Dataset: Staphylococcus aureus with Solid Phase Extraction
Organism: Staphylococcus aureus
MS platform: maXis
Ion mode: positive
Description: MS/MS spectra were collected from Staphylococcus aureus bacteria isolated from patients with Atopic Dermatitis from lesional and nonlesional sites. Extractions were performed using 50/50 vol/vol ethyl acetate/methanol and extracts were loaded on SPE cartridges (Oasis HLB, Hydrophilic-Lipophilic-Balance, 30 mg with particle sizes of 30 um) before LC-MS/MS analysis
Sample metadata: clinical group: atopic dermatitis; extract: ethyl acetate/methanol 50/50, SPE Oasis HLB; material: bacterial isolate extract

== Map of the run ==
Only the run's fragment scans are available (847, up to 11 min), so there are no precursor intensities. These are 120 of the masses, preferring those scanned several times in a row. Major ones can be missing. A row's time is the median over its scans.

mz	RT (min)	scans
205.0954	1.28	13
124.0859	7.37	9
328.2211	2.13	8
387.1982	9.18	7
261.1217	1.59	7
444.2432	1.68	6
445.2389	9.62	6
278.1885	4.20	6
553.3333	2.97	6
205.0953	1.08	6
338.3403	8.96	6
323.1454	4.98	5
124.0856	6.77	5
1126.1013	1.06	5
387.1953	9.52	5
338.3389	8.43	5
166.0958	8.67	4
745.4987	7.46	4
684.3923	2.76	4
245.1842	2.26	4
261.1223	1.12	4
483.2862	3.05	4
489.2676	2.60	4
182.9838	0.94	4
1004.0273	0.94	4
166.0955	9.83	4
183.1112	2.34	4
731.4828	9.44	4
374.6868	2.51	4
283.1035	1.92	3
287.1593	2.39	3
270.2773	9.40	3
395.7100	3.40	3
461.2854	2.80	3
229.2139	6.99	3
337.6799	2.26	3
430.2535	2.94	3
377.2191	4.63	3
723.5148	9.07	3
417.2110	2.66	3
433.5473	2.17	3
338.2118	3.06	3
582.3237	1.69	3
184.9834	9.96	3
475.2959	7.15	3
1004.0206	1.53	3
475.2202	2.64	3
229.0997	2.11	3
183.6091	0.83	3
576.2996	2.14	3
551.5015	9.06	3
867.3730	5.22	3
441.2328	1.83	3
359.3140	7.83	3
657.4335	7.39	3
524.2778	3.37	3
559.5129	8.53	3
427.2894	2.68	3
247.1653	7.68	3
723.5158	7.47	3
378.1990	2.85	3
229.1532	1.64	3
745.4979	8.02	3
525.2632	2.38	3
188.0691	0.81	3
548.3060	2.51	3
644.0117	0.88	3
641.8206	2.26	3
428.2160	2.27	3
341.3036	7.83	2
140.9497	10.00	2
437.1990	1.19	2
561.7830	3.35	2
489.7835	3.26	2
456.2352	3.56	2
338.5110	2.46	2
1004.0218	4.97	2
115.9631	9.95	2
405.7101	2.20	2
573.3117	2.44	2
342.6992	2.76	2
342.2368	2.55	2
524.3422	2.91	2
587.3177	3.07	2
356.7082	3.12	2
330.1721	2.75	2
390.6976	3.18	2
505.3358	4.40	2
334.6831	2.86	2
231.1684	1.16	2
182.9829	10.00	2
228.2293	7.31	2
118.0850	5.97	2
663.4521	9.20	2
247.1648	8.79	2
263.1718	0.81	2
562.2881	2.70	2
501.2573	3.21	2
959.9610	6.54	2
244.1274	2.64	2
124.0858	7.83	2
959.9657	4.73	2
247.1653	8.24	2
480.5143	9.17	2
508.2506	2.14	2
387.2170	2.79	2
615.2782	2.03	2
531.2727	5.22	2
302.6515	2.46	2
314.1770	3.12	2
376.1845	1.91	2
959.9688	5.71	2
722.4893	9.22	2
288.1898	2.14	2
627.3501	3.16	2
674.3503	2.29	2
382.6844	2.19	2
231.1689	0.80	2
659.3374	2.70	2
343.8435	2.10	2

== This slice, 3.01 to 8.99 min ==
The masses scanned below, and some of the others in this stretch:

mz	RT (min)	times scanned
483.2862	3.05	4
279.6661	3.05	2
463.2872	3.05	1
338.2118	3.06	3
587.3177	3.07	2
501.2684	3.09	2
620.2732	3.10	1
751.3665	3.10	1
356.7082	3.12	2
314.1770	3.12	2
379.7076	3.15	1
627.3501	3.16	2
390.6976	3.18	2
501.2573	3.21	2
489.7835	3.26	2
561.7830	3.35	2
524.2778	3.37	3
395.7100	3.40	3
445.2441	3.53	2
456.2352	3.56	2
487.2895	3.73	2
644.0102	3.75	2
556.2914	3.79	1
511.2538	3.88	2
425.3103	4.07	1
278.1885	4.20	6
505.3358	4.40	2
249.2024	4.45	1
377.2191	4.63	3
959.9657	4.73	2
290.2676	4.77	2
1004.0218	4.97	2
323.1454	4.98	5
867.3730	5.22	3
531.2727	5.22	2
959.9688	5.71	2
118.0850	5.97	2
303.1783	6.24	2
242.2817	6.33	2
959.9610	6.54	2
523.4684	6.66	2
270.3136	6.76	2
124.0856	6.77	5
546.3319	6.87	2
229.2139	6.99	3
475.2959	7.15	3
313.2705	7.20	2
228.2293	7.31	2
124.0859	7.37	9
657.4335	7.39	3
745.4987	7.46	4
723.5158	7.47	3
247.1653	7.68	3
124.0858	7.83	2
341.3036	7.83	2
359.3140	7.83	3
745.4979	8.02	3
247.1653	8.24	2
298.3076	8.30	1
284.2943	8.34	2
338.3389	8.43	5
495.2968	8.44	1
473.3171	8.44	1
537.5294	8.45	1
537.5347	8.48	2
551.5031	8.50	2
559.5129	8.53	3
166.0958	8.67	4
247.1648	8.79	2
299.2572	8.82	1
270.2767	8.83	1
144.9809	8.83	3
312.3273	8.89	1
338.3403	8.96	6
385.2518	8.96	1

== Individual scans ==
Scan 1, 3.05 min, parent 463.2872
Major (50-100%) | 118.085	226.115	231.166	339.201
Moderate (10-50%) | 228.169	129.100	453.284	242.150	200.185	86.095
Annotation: Fragments with one fitting formula: 118.085 C5H12NO2+, 86.095 C5H12N+. Commonly read as 86.095 (leucine or isoleucine immonium), though other structures fit. No confident formula. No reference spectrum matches.

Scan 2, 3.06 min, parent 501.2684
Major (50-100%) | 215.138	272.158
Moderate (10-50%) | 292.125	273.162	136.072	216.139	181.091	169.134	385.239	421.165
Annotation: Tentative composition C27H33N8O2+. This scan alone may not settle the call. Confidence 0.61.
Peak assignments: 385.239 = C25H29N4+; 272.158 = C13H18N7+; 169.134 = C9H17N2O+
Structure candidates for C27H32N8O2 [M+H]+, most likely first: CCc1nc(N)nc(N)c1-c1ccc(OCCCOc2ccc(-c3c(N)nc(N)nc3CC)cc2)cc1: 0.20; something else: 0.80

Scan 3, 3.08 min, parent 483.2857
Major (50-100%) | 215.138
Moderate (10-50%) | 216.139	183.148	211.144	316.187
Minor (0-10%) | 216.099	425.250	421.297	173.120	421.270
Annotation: Formula candidates: C28H39N2O5+, score 0.12. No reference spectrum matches.

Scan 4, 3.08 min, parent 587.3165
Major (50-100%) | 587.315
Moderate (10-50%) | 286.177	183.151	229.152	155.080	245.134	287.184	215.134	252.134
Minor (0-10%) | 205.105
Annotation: Likely formula C29H42N6O7 ([M+H]+, ion C29H43N6O7+). This scan alone may not settle the call. Confidence 0.82.
Peak assignments: 587.315 = precursor; 252.134 = C12H18N3O3+; 183.151 = C10H19N2O+; 155.080 = C7H11N2O2+
Structure candidates for C29H42N6O7 [M+H]+, most likely first: CC(C)CC(NC(=O)C1CCCN1C(=O)C(Cc1ccccc1)NC(=O)C1CCCN1C(=O)CN)C(=O)NCC(=O)O (in silico): 0.10; CCC(C)C(NC(=O)C1CCCN1C(=O)C(Cc1ccccc1)NC(=O)C1CCCN1C(=O)CN)C(=O)NCC(=O)O (in silico): 0.05; something else: 0.85

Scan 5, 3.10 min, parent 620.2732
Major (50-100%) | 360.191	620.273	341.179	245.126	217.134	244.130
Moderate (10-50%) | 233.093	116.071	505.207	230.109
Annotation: Tentative composition C29H42N5O8S+. The call may need more than this one scan. Confidence 0.64.
Peak assignments: 620.273 = precursor; 116.071 = C5H10NO2+
Structure candidates for C29H41N5O8S [M+H]+, most likely first: CSCCC(NC(=O)C(N)CCC(=O)O)C(=O)N1CCCC1C(=O)NC(Cc1ccccc1)C(=O)N1CCCC1C(=O)O (in silico): 0.12; something else: 0.88

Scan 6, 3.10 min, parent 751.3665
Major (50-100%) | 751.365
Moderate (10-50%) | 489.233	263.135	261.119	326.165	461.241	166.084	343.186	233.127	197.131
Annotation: Tentatively CC(C)C(NC(=O)C1CCCN1C(=O)C(N)Cc1ccc(O)cc1)C(=O)NC(CCC(=O)O)C(=O)N1CCCC1C(=O)NC(Cc1ccccc1)C(=O)O or a related isomer (C38H50N6O10, [M+H]+). Confidence 0.50.
Peak assignments: 751.365 = precursor; 263.135 = C9H19N4O5+; 261.119 = C9H17N4O5+; 233.127 = C13H17N2O2+; 197.131 = C15H17+

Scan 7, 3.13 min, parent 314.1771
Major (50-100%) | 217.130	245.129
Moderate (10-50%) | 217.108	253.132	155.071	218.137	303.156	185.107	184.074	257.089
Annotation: No confident formula. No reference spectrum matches.

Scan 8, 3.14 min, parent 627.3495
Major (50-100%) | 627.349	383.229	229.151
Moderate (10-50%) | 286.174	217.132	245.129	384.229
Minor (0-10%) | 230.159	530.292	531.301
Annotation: Likely formula C32H46N6O7 ([M+H]+, ion C32H47N6O7+). This scan alone may not settle the call. Confidence 0.70.
Peak assignments: 627.349 = precursor; 530.292 = C27H40N5O6+ loss of C5H7NO; 245.129 = C14H17N2O2+; 230.159 = C9H20N5O2+; 217.132 = C13H17N2O+
Structure candidates for C32H46N6O7 [M+H]+, most likely first: Isoleucine, L-prolyl-phenylalanyl-prolylglycyl-prolyl-, CCC(C)C(NC(=O)C1CCCN1C(=O)CNC(=O)C1CCCN1C(=O)C(Cc1ccccc1)NC(=O)C1CCCN1)C(=O)O: 0.24; something else: 0.76

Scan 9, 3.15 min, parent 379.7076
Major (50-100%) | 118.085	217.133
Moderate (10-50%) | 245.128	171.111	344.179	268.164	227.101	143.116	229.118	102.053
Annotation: Fragments with one fitting formula: 118.085 C5H12NO2+, 102.053 C4H8NO2+. No confident formula. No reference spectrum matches.

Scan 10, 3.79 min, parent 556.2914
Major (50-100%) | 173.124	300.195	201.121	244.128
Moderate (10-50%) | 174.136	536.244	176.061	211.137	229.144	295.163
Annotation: No confident formula. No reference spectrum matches.

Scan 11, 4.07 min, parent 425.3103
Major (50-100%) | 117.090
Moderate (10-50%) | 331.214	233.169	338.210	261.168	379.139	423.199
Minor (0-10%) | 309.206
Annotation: [M+H]+ of C21H44O8, probably PPG (7), CC(O)COC(C)COC(C)COC(C)COC(C)COC(C)COC(C)CO. Confidence 0.76.
Peak assignments: 309.206 = C18H29O4+; 117.090 = C6H13O2+
Structure candidates for C21H44O8 [M+H]+, most likely first: PPG (7), CC(O)COC(C)COC(C)COC(C)COC(C)COC(C)COC(C)CO: 0.76; CC(O)COCC(C)OCC(C)OCC(C)OCC(C)OCC(C)OCC(C)O: 0.03; something else: 0.21

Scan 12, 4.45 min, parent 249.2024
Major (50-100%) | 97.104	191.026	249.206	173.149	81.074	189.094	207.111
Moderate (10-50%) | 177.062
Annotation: Tentative composition C13H29O4+. This scan alone may not settle the call. Much of the strong signal is not assigned to this ion.

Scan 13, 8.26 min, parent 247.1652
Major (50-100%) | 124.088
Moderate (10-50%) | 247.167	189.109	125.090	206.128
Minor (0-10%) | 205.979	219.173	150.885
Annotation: Tentative composition C12H19N6+. This scan alone may not settle the call. Confidence 0.85.
Peak assignments: 247.167 = precursor; 124.088 = C6H10N3+

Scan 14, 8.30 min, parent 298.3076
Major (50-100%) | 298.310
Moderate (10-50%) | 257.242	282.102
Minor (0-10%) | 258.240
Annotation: Tentative composition C19H40NO+.

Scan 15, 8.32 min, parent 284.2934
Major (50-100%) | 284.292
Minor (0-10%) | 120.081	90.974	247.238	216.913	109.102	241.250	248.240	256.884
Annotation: Tentative composition C18H38NO+.

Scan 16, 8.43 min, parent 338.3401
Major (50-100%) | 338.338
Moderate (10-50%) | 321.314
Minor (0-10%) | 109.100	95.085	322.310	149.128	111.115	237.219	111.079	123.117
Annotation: Tentative composition C22H44NO+. Confidence 0.85.
Peak assignments: 338.338 = precursor; 322.310 = C21H40NO+ loss of CH4; 321.314 = C22H41O+ loss of NH3; 237.219 = C16H29O+; 123.117 = C9H15+; 111.115 = C8H15+; 111.079 = C7H11O+; 109.100 = C8H13+; 95.085 = C7H11+
Structure candidates for C22H43NO [M+H]+, most likely first: 1-aminodocos-13-en-5-one, CCCCCCCCC=CCCCCCCCC(=O)CCCCN: 0.15; something else: 0.85

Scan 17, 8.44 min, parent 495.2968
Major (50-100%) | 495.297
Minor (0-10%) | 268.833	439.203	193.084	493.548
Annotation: Ion formula C29H45NaO3P+; adduct and structure open. This ion alone may not settle the call.

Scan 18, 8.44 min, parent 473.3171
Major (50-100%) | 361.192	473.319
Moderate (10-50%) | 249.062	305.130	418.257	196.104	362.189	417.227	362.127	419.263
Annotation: Ion formula C29H46O3P+; adduct and structure open. This scan alone may not settle the call.

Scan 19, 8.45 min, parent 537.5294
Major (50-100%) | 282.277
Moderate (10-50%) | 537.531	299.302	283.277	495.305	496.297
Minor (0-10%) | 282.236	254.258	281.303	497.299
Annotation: Tentatively N-[2-(hexadecanoylamino)ethyl]hexadecanamide, CCCCCCCCCCCCCCCC(=O)NCCNC(=O)CCCCCCCCCCCCCCC or a related isomer (C34H68N2O2, [M+H]+). This scan alone may not settle the call. Confidence 0.63.
Peak assignments: 537.531 = precursor; 299.302 = C18H39N2O+; 282.277 = C18H36NO+

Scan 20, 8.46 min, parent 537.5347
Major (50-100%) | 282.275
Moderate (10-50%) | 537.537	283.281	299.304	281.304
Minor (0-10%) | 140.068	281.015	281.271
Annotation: Tentatively N-[2-(hexadecanoylamino)ethyl]hexadecanamide, CCCCCCCCCCCCCCCC(=O)NCCNC(=O)CCCCCCCCCCCCCCC or a related isomer (C34H68N2O2, [M+H]+). Confidence 0.59. Likely class: Fatty Acyls. This scan alone may not settle the call.
Peak assignments: 537.537 = precursor; 299.304 = C18H39N2O+; 282.275 = C18H36NO+

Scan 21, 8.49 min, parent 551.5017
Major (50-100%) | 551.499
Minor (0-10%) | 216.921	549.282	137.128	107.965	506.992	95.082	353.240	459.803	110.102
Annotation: Tentative composition C35H67O4+. This scan alone may not settle the call.

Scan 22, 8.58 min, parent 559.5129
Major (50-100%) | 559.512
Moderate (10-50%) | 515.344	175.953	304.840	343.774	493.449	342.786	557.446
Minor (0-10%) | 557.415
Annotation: Appears at about the same time as scan 20, and together they fit one molecule, C34H68N2O2, as [M+H]+ there and [M+Na]+ here. So this ion is probably C34H68N2NaO2+.

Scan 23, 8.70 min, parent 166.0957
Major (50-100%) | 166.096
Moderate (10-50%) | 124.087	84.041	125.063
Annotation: Ion formula C8H12N3O+; adduct and structure open. This scan alone may not settle the call.

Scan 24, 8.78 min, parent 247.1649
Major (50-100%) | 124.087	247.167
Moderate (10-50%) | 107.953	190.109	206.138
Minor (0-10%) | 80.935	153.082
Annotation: Ion formula C12H19N6+; adduct and structure open. This scan alone may not settle the call. Confidence 0.93.
Peak assignments: 247.167 = precursor; 206.138 = C10H16N5+ loss of C2H3N; 190.109 = C9H12N5+ loss of C3H7N; 124.087 = C6H10N3+

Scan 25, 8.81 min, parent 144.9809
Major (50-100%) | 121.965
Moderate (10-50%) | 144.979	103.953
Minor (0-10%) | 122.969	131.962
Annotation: Likely inorganic or metal-containing ion. Confidence 0.80.

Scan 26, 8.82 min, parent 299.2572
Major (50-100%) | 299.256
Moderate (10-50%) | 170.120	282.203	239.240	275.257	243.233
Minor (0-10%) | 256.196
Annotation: Tentative composition C18H35O3+. This scan alone may not settle the call.

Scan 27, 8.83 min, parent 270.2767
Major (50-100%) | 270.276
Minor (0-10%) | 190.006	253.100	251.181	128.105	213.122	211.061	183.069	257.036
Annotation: Tentative composition C17H36NO+. Possibly formed in the source.

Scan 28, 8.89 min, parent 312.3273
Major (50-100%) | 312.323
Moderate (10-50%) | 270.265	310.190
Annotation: Ion formula C20H42NO+; adduct and structure open. This scan alone may not settle the call.

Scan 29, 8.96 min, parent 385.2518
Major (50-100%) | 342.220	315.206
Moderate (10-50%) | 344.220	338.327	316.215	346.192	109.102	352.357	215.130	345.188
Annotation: Fragments with one fitting formula: 109.102 C8H13+. No confident formula. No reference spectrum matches.

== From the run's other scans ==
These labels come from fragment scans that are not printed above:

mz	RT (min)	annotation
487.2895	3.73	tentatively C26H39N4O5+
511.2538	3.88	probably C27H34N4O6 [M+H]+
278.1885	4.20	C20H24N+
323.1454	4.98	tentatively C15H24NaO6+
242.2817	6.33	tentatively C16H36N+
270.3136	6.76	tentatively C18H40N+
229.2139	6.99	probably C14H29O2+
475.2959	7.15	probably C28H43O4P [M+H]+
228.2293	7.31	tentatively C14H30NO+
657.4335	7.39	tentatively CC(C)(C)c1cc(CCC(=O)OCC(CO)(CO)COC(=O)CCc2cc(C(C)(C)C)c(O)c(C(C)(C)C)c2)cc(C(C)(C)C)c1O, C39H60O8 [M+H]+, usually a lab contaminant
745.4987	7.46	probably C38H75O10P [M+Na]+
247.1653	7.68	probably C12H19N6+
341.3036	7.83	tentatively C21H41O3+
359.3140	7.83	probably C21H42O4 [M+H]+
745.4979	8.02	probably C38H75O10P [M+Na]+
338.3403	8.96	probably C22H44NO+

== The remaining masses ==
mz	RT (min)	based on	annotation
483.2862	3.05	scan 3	no label
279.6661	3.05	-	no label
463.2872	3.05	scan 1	no label
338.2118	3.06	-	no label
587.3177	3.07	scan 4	probably C29H42N6O7 [M+H]+
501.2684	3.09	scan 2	tentatively C27H33N8O2+
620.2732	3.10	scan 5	tentatively C29H42N5O8S+
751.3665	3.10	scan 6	tentatively CC(C)C(NC(=O)C1CCCN1C(=O)C(N)Cc1ccc(O)cc1)C(=O)NC(CCC(=O)O)C(=O)N1CCCC1C(=O)NC(Cc1ccccc1)C(=O)O or an isomer, C38H50N6O10 [M+H]+
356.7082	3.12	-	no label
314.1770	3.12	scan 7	no label
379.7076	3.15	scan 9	no label
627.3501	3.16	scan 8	probably C32H46N6O7 [M+H]+
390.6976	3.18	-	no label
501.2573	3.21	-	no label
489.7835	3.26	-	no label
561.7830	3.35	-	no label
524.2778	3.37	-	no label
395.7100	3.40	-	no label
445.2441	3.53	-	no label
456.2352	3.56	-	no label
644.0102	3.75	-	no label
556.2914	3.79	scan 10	no label
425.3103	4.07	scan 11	likely PPG (7), C21H44O8 [M+H]+, usually a lab contaminant
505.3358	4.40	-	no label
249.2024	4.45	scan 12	tentatively C13H29O4+ (the spectrum may be mixed)
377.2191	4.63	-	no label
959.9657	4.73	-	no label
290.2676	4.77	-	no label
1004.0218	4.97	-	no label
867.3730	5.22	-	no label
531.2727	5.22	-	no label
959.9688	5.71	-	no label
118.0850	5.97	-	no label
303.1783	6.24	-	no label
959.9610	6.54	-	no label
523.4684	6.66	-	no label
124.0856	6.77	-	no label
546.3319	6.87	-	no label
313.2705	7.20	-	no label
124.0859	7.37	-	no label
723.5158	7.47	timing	probably [M+H]+ of the molecule that gives 745.4987 (C38H75O10P)
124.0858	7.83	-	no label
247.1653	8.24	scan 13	tentatively C12H19N6+
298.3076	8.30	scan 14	tentatively C19H40NO+
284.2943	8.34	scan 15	tentatively C18H38NO+
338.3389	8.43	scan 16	tentatively C22H44NO+
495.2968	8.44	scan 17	probably C29H45NaO3P+
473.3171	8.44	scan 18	probably C29H46O3P+
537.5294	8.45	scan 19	tentatively N-[2-(hexadecanoylamino)ethyl]hexadecanamide or an isomer, C34H68N2O2 [M+H]+, usually a lab contaminant
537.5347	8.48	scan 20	tentatively N-[2-(hexadecanoylamino)ethyl]hexadecanamide or an isomer, C34H68N2O2 [M+H]+, usually a lab contaminant
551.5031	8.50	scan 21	tentatively C35H67O4+
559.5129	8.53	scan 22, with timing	probably [M+Na]+ of the molecule that gives 537.5347 (tentatively N-[2-(hexadecanoylamino)ethyl]hexadecanamide or an isomer), usually a lab contaminant
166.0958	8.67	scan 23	probably C8H12N3O+
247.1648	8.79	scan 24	probably C12H19N6+
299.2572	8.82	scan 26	tentatively C18H35O3+
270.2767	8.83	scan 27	tentatively C17H36NO+
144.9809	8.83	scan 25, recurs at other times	probably an inorganic or metal-containing ion (perhaps background, or a peak's tail)
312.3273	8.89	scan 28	probably C20H42NO+
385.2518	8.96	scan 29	no label

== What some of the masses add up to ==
- At 7.46 min, 2 masses probably come from one molecule, C38H75O10P: 745.4987 [M+Na]+ and 723.5158 [M+H]+.
- At 8.48 min, 2 masses probably come from one molecule, tentatively N-[2-(hexadecanoylamino)ethyl]hexadecanamide or an isomer (C34H68N2O2), usually a lab contaminant: 537.5347 [M+H]+ and 559.5129 [M+Na]+.